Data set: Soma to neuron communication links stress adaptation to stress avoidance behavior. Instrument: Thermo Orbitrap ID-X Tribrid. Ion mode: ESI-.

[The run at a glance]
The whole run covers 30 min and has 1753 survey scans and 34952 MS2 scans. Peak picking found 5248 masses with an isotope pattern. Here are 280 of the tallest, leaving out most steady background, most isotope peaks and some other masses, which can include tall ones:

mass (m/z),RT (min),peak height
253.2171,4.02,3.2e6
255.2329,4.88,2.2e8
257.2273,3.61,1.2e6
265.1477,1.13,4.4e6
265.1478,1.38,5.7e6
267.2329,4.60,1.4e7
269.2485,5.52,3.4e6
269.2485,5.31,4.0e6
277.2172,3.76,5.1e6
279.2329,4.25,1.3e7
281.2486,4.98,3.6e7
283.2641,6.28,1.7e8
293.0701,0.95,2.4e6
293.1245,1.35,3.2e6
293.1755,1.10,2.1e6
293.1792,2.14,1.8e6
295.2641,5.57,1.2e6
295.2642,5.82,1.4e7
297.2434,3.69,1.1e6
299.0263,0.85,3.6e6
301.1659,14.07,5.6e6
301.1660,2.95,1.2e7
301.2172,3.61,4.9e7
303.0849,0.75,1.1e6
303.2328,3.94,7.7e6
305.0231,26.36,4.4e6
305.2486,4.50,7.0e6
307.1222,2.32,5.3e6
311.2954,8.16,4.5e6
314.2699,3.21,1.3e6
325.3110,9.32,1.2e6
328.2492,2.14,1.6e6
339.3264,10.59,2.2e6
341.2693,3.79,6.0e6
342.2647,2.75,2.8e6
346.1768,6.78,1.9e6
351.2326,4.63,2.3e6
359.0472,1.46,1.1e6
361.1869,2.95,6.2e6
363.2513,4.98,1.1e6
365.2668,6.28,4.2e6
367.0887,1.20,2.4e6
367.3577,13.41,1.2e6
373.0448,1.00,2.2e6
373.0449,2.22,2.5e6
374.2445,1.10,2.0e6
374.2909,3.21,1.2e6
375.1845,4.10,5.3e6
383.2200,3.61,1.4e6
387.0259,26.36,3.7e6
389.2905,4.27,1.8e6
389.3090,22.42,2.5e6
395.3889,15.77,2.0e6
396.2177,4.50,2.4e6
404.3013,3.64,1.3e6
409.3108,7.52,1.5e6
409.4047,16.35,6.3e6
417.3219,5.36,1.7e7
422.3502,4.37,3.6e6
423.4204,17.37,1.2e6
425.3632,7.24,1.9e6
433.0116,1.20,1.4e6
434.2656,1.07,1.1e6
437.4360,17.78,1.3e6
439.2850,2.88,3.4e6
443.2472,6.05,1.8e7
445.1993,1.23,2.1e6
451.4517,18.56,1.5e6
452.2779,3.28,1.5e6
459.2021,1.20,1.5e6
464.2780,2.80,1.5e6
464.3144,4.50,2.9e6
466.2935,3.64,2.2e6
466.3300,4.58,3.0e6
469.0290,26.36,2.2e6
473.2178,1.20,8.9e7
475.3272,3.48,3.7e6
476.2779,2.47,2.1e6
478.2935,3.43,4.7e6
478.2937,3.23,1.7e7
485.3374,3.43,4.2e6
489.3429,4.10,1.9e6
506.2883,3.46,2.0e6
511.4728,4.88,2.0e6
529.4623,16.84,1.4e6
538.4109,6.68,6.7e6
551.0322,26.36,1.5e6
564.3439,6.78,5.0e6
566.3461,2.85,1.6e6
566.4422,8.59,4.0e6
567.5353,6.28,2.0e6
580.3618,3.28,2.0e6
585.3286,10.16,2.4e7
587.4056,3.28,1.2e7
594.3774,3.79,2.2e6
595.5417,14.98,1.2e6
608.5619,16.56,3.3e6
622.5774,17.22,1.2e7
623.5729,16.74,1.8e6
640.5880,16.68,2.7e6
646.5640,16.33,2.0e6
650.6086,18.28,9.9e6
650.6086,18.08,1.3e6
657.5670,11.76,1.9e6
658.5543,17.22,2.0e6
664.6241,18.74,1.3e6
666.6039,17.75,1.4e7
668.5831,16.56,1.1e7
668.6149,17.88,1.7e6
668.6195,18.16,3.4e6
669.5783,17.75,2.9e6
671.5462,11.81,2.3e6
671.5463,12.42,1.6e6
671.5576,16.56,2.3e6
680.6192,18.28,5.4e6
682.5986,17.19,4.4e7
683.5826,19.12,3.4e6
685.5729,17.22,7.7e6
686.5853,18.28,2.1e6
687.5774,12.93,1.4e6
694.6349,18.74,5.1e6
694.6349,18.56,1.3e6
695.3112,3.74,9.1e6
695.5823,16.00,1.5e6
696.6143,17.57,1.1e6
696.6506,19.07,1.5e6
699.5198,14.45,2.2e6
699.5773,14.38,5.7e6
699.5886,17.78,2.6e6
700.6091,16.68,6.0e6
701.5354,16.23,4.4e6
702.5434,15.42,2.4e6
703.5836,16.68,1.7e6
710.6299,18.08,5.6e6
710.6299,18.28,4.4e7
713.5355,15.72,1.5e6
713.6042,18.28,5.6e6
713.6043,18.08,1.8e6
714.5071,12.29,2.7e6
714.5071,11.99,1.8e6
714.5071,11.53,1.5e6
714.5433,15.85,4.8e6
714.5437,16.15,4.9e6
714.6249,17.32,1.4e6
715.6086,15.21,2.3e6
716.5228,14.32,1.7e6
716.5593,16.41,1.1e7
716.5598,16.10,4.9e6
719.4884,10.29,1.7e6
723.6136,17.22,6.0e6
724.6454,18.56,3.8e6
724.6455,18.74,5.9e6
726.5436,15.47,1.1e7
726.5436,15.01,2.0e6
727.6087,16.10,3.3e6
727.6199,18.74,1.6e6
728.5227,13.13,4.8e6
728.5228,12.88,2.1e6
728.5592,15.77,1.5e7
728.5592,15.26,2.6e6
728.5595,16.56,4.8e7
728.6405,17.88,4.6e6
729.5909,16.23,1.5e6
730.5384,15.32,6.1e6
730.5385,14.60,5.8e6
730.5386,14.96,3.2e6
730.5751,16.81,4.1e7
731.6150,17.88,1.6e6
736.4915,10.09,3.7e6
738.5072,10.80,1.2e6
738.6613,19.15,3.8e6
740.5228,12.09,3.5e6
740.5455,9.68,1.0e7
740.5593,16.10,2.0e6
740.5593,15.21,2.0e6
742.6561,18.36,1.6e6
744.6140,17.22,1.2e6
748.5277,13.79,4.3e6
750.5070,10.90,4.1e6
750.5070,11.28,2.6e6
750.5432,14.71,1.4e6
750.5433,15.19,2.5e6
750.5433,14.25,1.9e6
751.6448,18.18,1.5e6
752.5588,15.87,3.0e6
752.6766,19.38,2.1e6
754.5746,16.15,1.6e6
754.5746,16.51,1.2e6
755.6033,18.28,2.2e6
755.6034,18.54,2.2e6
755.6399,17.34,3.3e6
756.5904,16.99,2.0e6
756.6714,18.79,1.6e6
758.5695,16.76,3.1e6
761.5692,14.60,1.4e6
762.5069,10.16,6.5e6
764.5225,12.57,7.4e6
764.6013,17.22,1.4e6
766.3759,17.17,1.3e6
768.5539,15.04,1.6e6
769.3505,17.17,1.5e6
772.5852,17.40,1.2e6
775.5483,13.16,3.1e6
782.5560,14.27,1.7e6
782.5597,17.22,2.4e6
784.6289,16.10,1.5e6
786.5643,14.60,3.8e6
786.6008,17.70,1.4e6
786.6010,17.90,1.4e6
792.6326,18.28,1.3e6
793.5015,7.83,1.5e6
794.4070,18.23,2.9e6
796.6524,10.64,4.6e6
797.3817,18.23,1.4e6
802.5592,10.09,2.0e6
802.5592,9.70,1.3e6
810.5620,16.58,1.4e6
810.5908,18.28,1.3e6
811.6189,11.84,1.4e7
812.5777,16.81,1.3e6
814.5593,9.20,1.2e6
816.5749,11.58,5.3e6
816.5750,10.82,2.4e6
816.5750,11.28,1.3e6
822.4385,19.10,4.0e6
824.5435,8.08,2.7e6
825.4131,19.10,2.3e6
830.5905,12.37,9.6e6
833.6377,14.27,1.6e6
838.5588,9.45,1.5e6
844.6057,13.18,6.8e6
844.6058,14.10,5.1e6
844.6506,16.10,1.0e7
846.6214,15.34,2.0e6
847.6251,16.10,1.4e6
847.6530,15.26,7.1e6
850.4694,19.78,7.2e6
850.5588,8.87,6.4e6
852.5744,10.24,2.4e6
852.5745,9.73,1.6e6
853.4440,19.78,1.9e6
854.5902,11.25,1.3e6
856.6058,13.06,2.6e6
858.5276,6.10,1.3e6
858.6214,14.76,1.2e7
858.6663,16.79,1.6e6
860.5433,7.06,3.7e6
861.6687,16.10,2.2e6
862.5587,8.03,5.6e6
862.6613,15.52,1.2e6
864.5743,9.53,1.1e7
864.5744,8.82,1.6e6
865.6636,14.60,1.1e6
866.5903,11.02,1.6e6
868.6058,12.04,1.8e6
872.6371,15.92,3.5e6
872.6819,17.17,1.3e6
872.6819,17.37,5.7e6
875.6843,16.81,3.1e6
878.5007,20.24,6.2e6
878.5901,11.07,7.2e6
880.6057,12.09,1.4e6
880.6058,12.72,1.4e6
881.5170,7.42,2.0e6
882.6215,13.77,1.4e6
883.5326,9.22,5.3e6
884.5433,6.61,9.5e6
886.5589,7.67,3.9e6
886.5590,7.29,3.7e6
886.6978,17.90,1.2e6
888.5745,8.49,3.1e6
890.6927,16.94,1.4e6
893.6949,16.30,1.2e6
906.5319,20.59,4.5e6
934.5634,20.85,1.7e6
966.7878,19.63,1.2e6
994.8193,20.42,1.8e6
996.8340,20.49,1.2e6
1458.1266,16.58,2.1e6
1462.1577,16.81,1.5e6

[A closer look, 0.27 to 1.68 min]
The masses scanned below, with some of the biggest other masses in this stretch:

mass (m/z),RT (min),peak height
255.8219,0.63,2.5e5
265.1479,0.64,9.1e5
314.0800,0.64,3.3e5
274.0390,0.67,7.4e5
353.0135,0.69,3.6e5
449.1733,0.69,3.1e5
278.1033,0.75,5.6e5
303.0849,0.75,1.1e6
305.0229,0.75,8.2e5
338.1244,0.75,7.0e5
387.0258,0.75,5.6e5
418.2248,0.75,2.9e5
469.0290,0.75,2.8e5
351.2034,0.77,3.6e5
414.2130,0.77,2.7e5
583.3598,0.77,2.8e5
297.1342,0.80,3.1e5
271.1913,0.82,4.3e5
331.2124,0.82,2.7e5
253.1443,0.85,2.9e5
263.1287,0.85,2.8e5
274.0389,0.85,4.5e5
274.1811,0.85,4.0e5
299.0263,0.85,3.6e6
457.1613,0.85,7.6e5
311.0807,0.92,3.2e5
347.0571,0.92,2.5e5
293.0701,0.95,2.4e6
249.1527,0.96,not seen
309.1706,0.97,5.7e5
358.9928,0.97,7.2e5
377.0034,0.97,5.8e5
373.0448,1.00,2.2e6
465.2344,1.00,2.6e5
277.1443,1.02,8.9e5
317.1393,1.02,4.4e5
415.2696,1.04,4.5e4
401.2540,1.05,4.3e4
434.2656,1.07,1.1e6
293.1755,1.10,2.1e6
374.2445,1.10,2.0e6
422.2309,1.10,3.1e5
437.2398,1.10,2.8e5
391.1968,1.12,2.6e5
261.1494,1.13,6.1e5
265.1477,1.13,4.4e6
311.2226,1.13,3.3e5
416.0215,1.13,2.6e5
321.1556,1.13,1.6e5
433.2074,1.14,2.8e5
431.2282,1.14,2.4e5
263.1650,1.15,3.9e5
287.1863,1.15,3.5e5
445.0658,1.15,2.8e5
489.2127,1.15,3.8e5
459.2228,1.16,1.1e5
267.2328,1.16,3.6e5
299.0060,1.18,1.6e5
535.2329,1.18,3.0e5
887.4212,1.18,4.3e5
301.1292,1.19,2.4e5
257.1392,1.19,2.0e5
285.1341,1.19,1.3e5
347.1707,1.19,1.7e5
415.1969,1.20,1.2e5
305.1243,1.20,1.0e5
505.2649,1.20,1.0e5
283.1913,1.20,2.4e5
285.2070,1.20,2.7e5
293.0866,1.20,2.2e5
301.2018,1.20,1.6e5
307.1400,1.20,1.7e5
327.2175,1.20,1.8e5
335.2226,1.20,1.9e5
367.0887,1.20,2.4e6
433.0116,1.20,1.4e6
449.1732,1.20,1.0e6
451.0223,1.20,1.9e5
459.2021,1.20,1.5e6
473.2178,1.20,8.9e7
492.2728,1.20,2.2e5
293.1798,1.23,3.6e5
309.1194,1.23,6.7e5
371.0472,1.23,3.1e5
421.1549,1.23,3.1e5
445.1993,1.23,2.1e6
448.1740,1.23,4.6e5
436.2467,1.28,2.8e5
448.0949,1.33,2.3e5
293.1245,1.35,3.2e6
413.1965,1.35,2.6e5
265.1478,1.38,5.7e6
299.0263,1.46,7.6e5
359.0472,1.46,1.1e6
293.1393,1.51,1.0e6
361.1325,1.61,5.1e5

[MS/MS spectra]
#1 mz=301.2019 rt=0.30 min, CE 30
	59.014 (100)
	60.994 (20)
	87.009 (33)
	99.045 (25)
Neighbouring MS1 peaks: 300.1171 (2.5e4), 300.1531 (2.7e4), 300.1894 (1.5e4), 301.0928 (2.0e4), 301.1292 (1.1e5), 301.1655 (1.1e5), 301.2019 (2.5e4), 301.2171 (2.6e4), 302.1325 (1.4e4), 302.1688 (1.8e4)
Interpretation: Composition C16H29O5-; not identified further.
Peak assignments: 59.014 C2H3O2-; 60.994 CHO3-; 87.009 C3H3O3-; 99.045 C5H7O2-

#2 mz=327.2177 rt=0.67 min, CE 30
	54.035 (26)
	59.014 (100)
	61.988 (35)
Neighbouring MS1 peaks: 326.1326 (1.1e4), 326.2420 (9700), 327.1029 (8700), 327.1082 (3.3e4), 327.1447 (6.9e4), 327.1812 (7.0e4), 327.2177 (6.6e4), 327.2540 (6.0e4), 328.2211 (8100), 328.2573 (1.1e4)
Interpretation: Composition C18H31O5-; not identified further. This scan alone may not settle the call. The spectrum may be mixed.
Peak assignments: 59.014 C2H3O2-

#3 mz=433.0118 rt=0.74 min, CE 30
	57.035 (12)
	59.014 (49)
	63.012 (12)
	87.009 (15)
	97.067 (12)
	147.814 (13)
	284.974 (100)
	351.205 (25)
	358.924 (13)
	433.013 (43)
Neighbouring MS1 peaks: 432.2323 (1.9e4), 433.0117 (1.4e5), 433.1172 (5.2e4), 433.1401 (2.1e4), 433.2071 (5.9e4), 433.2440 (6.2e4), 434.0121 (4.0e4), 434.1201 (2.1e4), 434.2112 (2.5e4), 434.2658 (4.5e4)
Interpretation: No confident match or formula. The spectrum may be mixed.

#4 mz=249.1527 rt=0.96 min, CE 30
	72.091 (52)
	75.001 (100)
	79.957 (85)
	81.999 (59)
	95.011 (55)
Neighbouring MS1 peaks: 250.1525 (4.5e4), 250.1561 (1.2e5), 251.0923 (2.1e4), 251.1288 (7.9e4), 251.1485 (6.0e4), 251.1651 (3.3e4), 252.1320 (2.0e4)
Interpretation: Ion formula probably C12H25O3S-. Some main peaks are unassigned, so the spectrum may be mixed.

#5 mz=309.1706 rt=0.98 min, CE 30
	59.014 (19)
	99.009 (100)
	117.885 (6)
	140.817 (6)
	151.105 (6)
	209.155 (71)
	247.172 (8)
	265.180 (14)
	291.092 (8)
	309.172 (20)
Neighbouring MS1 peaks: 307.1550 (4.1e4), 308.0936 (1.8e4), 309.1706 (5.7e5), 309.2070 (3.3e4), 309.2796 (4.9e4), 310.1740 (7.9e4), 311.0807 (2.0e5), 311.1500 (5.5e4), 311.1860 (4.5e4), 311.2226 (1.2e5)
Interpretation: Ion formula probably C17H25O5-.
Peak assignments: 59.014 C2H3O2-; 99.009 C4H3O3-; 209.155 C13H21O2-; 265.180 C16H25O3-; 309.172 C17H25O5- (precursor)

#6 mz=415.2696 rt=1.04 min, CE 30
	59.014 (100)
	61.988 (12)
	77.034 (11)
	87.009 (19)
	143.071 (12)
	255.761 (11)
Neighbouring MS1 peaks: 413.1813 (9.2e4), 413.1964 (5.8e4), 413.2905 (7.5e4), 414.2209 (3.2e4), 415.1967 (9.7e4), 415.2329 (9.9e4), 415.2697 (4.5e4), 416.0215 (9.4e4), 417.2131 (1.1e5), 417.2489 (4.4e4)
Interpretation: Ion formula probably C22H39O7-. The spectrum may be mixed.
Peak assignments: 59.014 C2H3O2-; 87.009 C3H3O3-; 143.071 C7H11O3-

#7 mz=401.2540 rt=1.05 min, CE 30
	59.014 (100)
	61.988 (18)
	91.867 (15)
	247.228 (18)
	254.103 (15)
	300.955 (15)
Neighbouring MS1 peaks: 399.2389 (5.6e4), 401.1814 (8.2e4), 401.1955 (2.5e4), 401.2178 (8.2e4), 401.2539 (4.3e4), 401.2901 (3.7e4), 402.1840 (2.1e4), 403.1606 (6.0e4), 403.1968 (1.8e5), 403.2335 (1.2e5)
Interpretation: Ion formula probably C21H37O7-. The spectrum may be mixed.
Peak assignments: 59.014 C2H3O2-; 247.228 C14H31O3-

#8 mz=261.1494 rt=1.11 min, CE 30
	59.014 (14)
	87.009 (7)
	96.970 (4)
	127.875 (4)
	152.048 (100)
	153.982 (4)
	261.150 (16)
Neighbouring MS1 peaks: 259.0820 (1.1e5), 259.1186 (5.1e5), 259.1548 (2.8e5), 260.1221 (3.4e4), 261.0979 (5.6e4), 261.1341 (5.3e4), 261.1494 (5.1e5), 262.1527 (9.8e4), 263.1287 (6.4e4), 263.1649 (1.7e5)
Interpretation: Composition C16H21O3-; not identified further.
Peak assignments: 59.014 C2H3O2-; 87.009 C3H3O3-; 152.048 C8H8O3-•; 261.150 C16H21O3- (precursor)

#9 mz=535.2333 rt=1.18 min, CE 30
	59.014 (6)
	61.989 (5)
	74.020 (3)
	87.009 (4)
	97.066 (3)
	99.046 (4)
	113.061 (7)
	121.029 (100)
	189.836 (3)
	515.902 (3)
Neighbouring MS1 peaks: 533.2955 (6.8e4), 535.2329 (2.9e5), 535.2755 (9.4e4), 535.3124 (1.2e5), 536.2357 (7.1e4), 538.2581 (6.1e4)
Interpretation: Formula only (level 4): C31H36O8, [M-H]-.
Peak assignments: 59.014 C2H3O2-; 113.061 C6H9O2-; 121.029 C7H5O2-

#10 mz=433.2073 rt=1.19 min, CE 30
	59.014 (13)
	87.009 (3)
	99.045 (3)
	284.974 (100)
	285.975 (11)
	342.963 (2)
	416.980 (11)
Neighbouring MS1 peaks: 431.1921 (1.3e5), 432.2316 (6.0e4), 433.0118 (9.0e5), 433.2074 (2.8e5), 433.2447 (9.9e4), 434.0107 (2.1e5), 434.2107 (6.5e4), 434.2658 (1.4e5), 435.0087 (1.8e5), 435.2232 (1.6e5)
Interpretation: Ion formula probably C20H33O10-. Another ion of the same compound would help confirm this. Some main peaks are unassigned, so the spectrum may be mixed. The spectrum may be mixed.

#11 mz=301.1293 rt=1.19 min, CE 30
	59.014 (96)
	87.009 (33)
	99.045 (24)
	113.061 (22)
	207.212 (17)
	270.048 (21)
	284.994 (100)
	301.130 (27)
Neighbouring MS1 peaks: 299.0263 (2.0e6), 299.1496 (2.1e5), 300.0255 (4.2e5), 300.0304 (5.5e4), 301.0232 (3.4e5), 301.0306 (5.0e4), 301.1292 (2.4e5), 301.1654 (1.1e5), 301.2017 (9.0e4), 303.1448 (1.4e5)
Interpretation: Ion formula probably C14H21O7-. This scan alone may not settle the call. The spectrum may be mixed.
Peak assignments: 59.014 C2H3O2-; 87.009 C3H3O3-; 99.045 C5H7O2-; 113.061 C6H9O2-; 301.130 C14H21O7- (precursor)

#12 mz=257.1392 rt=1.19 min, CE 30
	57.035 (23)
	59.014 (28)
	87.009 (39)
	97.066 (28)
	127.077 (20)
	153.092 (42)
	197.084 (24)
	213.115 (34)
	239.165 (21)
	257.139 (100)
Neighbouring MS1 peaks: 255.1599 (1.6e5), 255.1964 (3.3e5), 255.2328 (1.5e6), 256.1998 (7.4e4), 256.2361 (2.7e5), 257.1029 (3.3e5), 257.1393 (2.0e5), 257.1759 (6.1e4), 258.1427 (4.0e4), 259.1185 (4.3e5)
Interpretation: Ion formula probably C13H21O5-. This scan alone may not settle the call. The spectrum may be mixed.
Peak assignments: 57.035 C3H5O-; 59.014 C2H3O2-; 87.009 C3H3O3-; 97.066 C6H9O-; 127.077 C7H11O2-; 153.092 C9H13O2-; 257.139 C13H21O5- (precursor)

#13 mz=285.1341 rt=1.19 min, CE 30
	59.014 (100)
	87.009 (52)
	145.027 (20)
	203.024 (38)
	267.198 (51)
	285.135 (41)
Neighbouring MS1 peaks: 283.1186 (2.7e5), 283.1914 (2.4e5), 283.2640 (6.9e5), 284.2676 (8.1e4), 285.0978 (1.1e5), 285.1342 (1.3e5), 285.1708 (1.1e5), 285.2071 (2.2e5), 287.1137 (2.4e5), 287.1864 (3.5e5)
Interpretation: Ion formula probably C14H21O6-. The spectrum may be mixed.
Peak assignments: 59.014 C2H3O2-; 87.009 C3H3O3-; 285.135 C14H21O6- (precursor)

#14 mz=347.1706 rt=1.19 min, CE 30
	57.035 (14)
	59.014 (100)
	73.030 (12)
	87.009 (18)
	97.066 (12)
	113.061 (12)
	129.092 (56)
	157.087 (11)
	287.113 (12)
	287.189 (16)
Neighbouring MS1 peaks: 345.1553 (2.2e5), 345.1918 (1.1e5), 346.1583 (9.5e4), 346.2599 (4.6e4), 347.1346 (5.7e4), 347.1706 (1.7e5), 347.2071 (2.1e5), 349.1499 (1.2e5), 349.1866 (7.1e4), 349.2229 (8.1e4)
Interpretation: Ion formula probably C16H27O8-. The spectrum may be mixed.
Peak assignments: 57.035 C3H5O-; 59.014 C2H3O2-; 73.030 C3H5O2-; 87.009 C3H3O3-; 97.066 C6H9O-; 113.061 C6H9O2-; 129.092 C7H13O2-; 157.087 C8H13O3-; 287.113 C13H19O7-

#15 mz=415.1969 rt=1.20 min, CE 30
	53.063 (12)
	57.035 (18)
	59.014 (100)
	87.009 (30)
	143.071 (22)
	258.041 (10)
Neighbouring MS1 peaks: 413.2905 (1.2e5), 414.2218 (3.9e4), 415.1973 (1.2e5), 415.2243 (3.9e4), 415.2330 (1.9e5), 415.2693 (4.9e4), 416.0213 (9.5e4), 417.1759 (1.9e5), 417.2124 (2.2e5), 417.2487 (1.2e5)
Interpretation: Ion formula probably C20H31O9-. The spectrum may be mixed.
Peak assignments: 57.035 C3H5O-; 59.014 C2H3O2-; 87.009 C3H3O3-; 143.071 C7H11O3-

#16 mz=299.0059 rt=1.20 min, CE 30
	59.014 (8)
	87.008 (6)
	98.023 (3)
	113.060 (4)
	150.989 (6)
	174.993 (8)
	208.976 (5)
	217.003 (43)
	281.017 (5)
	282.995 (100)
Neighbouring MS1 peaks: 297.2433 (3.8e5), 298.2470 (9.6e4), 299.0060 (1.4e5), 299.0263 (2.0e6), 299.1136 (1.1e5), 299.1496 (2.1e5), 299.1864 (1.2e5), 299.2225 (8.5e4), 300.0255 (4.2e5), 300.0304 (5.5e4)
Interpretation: No annotation. The spectrum may be mixed.

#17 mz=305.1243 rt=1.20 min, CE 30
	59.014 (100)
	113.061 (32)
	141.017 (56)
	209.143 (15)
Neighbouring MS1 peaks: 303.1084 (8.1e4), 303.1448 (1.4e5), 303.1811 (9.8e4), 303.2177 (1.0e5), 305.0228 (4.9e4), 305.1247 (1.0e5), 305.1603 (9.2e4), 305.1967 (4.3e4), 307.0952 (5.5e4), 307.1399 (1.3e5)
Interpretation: Composition C13H21O8-; not identified further. Another ion of the same compound would help confirm this.
Peak assignments: 59.014 C2H3O2-; 113.061 C6H9O2-

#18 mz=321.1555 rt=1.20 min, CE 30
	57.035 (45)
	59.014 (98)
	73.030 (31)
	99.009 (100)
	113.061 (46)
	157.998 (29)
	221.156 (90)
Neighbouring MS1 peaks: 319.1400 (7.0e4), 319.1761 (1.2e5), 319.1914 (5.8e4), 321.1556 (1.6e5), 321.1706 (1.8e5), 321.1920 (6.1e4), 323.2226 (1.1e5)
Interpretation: Composition C14H25O8-; not identified further. This scan alone may not settle the call. The spectrum may be mixed.
Peak assignments: 57.035 C3H5O-; 59.014 C2H3O2-; 73.030 C3H5O2-; 99.009 C4H3O3-; 113.061 C6H9O2-

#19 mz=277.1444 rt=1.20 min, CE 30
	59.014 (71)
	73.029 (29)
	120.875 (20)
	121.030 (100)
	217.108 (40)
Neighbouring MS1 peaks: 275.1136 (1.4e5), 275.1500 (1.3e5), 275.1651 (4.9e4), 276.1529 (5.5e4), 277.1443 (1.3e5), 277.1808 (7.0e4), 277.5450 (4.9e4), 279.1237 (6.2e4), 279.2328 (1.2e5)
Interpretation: Composition C16H21O4-; not identified further.
Peak assignments: 59.014 C2H3O2-; 73.029 C3H5O2-; 121.030 C7H5O2-

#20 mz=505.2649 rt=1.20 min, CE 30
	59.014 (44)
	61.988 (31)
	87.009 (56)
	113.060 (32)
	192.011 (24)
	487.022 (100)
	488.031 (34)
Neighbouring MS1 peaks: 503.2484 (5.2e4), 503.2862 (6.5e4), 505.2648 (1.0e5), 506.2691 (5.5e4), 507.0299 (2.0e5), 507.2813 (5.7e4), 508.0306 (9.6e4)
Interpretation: No annotation.

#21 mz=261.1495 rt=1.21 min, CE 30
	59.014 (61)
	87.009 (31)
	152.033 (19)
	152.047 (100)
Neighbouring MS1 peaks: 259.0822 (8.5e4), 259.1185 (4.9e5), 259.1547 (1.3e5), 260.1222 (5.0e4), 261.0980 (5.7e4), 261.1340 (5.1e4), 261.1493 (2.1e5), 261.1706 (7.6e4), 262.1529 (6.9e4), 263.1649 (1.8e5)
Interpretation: Composition C16H21O3-; not identified further.
Peak assignments: 59.014 C2H3O2-; 87.009 C3H3O3-; 152.047 C8H8O3-•

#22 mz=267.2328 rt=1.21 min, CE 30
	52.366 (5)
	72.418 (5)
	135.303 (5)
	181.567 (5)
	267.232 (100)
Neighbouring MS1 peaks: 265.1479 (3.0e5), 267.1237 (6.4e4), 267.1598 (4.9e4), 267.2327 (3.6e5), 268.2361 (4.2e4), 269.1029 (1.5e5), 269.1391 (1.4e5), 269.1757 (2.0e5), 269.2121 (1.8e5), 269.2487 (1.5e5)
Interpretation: Composition C17H31O2-; not identified further. This scan alone may not settle the call.

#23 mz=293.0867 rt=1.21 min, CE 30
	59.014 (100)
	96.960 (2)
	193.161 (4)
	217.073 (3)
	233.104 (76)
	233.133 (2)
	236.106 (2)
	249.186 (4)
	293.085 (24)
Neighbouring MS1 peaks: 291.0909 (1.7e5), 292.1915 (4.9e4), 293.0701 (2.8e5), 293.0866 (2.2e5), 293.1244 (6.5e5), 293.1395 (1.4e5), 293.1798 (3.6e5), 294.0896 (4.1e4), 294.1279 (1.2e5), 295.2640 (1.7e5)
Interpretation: Tentative formulas, best first: C11H17O9- 0.48. The spectrum may be mixed.

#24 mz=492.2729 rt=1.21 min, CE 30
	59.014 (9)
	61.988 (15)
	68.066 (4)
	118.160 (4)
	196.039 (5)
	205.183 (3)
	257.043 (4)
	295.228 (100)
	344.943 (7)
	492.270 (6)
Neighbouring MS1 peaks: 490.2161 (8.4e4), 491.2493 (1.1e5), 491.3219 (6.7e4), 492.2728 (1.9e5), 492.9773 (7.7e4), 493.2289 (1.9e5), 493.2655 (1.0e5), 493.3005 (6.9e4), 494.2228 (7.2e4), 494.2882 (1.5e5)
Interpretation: Composition C23H43NO8P-; not identified further. Class: Glycerophospholipids. This scan alone may not settle the call.
Peak assignments: 59.014 C2H3O2-; 196.039 C5H11NO5P-; 295.228 C18H31O3-; 492.270 C23H43NO8P- (precursor)

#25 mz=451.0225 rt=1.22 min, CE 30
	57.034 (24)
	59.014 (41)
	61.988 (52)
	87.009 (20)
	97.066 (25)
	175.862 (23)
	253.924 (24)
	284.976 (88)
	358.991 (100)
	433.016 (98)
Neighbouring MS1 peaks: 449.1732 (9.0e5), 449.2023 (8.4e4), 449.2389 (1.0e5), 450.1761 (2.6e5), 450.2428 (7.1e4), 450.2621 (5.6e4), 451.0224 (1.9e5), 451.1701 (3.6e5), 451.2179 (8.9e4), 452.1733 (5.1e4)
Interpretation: Unknown. The spectrum may be mixed.

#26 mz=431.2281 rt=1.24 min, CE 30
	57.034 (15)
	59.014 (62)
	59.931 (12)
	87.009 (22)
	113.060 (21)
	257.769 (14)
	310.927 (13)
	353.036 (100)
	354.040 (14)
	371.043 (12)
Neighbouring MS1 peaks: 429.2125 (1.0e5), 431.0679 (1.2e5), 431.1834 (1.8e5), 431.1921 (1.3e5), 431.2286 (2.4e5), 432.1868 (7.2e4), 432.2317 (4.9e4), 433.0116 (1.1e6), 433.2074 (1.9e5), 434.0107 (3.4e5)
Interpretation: Composition C21H35O9-; not identified further. This scan alone may not settle the call. Some main peaks are unassigned, so the spectrum may be mixed. The spectrum may be mixed.

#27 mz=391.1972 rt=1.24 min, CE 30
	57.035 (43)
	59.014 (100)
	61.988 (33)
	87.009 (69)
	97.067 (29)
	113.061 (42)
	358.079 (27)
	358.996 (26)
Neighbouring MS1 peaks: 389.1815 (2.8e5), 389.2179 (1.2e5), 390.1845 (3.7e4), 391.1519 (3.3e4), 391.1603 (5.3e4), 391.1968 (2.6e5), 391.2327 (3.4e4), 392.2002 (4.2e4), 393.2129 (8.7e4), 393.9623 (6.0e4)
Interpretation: Composition C18H31O9-; not identified further.
Peak assignments: 57.035 C3H5O-; 59.014 C2H3O2-; 87.009 C3H3O3-; 97.067 C6H9O-; 113.061 C6H9O2-

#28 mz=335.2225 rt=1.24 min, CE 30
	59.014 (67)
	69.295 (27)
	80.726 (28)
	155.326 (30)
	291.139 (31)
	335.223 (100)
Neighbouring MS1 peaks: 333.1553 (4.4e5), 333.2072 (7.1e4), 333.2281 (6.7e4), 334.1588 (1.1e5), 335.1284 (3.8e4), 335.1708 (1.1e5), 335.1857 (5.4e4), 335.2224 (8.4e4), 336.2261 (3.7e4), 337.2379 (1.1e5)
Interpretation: Ion formula probably C20H31O4-. This scan alone may not settle the call. The spectrum may be mixed.

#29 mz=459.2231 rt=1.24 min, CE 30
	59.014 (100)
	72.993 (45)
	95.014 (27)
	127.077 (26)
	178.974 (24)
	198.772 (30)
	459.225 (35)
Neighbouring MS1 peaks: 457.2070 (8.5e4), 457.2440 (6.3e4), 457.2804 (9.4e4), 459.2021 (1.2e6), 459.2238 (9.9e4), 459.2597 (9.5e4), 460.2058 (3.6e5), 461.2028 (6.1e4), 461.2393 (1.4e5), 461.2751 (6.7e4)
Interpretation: Ion formula probably C22H35O10-. This scan alone may not settle the call. The spectrum may be mixed.
Peak assignments: 59.014 C2H3O2-; 72.993 C2HO3-; 95.014 C5H3O2-; 127.077 C7H11O2-; 459.225 C22H35O10- (precursor)

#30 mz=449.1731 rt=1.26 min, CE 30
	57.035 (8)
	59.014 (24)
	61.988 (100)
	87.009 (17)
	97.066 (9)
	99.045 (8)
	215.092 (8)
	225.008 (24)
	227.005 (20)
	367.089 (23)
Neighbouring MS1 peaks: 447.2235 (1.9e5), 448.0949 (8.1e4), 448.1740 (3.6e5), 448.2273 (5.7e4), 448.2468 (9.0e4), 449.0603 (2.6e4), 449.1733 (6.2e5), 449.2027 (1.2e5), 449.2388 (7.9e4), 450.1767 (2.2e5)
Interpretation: No confident match or formula.

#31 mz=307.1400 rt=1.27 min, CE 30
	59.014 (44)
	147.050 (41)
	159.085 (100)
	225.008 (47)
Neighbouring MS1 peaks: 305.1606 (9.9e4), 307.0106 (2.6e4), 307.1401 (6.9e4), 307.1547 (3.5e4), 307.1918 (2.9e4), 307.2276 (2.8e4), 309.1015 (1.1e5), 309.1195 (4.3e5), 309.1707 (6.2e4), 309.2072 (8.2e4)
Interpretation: Ion formula probably C13H23O8-. Another ion of the same compound would help confirm this. Some main peaks are unassigned, so the spectrum may be mixed. The spectrum may be mixed.

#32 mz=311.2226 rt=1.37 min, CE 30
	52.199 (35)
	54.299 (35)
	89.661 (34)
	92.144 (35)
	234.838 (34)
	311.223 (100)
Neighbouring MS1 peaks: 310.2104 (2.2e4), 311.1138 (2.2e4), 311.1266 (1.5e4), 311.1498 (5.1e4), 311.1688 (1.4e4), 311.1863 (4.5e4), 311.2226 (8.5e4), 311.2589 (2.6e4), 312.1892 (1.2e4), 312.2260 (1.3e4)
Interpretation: Ion formula probably C18H31O4-. This scan alone may not settle the call. The spectrum may be mixed.

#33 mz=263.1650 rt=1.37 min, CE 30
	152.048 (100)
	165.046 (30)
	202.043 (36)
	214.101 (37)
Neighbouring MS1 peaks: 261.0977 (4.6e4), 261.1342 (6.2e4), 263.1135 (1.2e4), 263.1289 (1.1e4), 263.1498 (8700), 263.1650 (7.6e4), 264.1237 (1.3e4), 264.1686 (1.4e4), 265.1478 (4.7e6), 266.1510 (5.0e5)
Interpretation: Ion formula probably C16H23O3-.

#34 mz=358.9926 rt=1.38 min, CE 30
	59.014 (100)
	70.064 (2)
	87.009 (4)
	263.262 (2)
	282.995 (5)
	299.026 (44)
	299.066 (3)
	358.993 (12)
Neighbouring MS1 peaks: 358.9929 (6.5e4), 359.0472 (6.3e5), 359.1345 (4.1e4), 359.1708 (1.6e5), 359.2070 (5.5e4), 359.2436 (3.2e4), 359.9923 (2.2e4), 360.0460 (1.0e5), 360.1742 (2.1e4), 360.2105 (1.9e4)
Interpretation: Tentative formulas, best first: C13H12ClN2O4S2- 0.20. The spectrum may be mixed.

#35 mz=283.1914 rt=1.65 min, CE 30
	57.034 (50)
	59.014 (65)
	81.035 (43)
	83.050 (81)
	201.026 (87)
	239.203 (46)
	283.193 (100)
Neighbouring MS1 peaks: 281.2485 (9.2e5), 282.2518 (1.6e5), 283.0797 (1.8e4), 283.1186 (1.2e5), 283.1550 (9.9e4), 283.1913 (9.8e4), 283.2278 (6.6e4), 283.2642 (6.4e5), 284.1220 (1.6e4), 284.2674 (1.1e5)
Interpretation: Composition C16H27O4-; not identified further. This scan alone may not settle the call. The spectrum may be mixed.
Peak assignments: 57.034 C3H5O-; 59.014 C2H3O2-; 81.035 C5H5O-; 83.050 C5H7O-; 283.193 C16H27O4- (precursor)

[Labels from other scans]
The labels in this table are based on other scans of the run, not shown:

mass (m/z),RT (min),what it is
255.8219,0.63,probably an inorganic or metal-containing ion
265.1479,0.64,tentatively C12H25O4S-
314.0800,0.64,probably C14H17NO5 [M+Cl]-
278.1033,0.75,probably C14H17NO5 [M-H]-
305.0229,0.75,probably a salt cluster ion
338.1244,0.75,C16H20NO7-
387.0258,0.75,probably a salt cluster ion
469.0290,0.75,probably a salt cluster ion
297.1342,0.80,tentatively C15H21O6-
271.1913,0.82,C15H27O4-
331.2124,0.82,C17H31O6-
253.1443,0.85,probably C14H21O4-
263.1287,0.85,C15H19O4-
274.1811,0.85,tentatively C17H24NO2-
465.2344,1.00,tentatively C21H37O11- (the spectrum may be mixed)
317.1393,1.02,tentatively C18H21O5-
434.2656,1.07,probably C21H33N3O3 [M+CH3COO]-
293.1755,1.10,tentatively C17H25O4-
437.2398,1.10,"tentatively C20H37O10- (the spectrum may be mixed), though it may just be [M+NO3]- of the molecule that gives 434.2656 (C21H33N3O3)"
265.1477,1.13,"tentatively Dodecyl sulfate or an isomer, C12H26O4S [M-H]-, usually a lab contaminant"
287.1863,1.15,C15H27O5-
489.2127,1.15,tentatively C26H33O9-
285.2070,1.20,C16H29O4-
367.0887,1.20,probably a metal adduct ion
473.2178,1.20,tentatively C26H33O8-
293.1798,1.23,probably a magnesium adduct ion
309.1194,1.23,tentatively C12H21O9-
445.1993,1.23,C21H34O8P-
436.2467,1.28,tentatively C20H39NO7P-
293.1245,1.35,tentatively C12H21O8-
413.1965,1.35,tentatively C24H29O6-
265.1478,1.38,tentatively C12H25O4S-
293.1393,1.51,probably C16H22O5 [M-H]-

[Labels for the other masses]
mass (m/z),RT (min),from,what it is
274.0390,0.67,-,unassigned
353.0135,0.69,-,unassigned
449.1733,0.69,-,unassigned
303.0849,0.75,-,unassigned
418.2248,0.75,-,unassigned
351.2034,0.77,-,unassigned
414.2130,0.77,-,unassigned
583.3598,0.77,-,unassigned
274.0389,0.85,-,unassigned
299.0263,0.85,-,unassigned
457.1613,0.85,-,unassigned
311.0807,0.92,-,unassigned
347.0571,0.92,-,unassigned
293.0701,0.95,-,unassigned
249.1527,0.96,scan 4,"tentatively C12H25O3S- (the spectrum may be mixed) (not in the survey scan, so doubtful)"
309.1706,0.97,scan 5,tentatively C17H25O5-
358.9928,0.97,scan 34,unassigned
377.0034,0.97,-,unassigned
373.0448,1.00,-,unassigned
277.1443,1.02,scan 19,C16H21O4-
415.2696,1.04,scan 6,tentatively C22H39O7- (the spectrum may be mixed)
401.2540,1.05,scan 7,tentatively C21H37O7- (the spectrum may be mixed)
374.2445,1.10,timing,probably [M-H]- of the molecule that gives 434.2656 (C21H33N3O3)
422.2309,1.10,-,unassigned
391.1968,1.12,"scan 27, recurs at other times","C18H31O9- (perhaps background, or a peak's tail)"
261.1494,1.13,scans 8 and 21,C16H21O3-
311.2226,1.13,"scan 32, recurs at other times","tentatively C18H31O4- (the spectrum may be mixed) (perhaps background, or a peak's tail)"
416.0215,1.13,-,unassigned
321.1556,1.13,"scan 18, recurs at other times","probably C14H25O8- (the spectrum may be mixed) (perhaps background, or a peak's tail)"
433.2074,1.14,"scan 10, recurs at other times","tentatively C20H33O10- (the spectrum may be mixed) (perhaps background, or a peak's tail)"
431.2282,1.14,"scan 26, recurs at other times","probably C21H35O9- (the spectrum may be mixed) (perhaps background, or a peak's tail)"
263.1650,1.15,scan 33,tentatively C16H23O3-
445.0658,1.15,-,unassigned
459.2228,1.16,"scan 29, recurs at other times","tentatively C22H35O10- (the spectrum may be mixed) (perhaps background, or a peak's tail)"
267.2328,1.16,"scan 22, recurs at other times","probably C17H31O2- (perhaps background, or a peak's tail)"
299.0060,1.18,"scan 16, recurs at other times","unassigned (perhaps background, or a peak's tail)"
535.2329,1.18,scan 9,probably C31H36O8 [M-H]-
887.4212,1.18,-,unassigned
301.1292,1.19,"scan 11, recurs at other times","tentatively C14H21O7- (the spectrum may be mixed) (perhaps background, or a peak's tail)"
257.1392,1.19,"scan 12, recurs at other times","tentatively C13H21O5- (the spectrum may be mixed) (perhaps background, or a peak's tail)"
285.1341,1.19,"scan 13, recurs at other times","tentatively C14H21O6- (the spectrum may be mixed) (perhaps background, or a peak's tail)"
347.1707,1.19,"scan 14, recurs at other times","tentatively C16H27O8- (the spectrum may be mixed) (perhaps background, or a peak's tail)"
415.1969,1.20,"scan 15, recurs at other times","tentatively C20H31O9- (the spectrum may be mixed) (perhaps background, or a peak's tail)"
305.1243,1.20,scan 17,probably C13H21O8-
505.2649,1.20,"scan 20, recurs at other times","unassigned (perhaps background, or a peak's tail)"
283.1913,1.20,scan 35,probably C16H27O4- (the spectrum may be mixed)
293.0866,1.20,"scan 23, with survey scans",probably an isotope peak of 291.0909
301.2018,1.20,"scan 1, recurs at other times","C16H29O5- (perhaps background, or a peak's tail)"
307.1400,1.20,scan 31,tentatively C13H23O8- (the spectrum may be mixed)
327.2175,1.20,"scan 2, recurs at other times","probably C18H31O5- (the spectrum may be mixed) (perhaps background, or a peak's tail)"
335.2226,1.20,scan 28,tentatively C20H31O4- (the spectrum may be mixed)
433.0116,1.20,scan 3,unassigned
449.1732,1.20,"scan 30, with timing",probably [M+Cl]- of the molecule that gives 473.2178 (tentatively C24H30O6)
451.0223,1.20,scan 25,unassigned
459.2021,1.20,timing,probably [M+HCOO]- of the molecule that gives 473.2178 (tentatively C24H30O6)
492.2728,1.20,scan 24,probably C23H43NO8P-
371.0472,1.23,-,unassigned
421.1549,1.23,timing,probably [M+Cl]- of the molecule that gives 445.1993 (C19H31O6P)
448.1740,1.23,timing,probably [M+NO3]- of the molecule that gives 445.1993 (C19H31O6P)
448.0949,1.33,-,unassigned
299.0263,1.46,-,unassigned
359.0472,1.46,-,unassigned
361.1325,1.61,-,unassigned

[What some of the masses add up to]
- At 1.07 min, 2 masses probably come from one molecule, C21H33N3O3: 434.2656 [M+CH3COO]- and 374.2445 [M-H]-.
- At 1.20 min, 3 masses probably come from one molecule, C24H30O6: 473.2178 [M+CH3COO]-, 459.2021 [M+HCOO]- and 449.1732 [M+Cl]-.
- At 1.23 min, 3 masses probably come from one molecule, C19H31O6P: 445.1993 [M+CH3COO]-, 421.1549 [M+Cl]- and 448.1740 [M+NO3]-.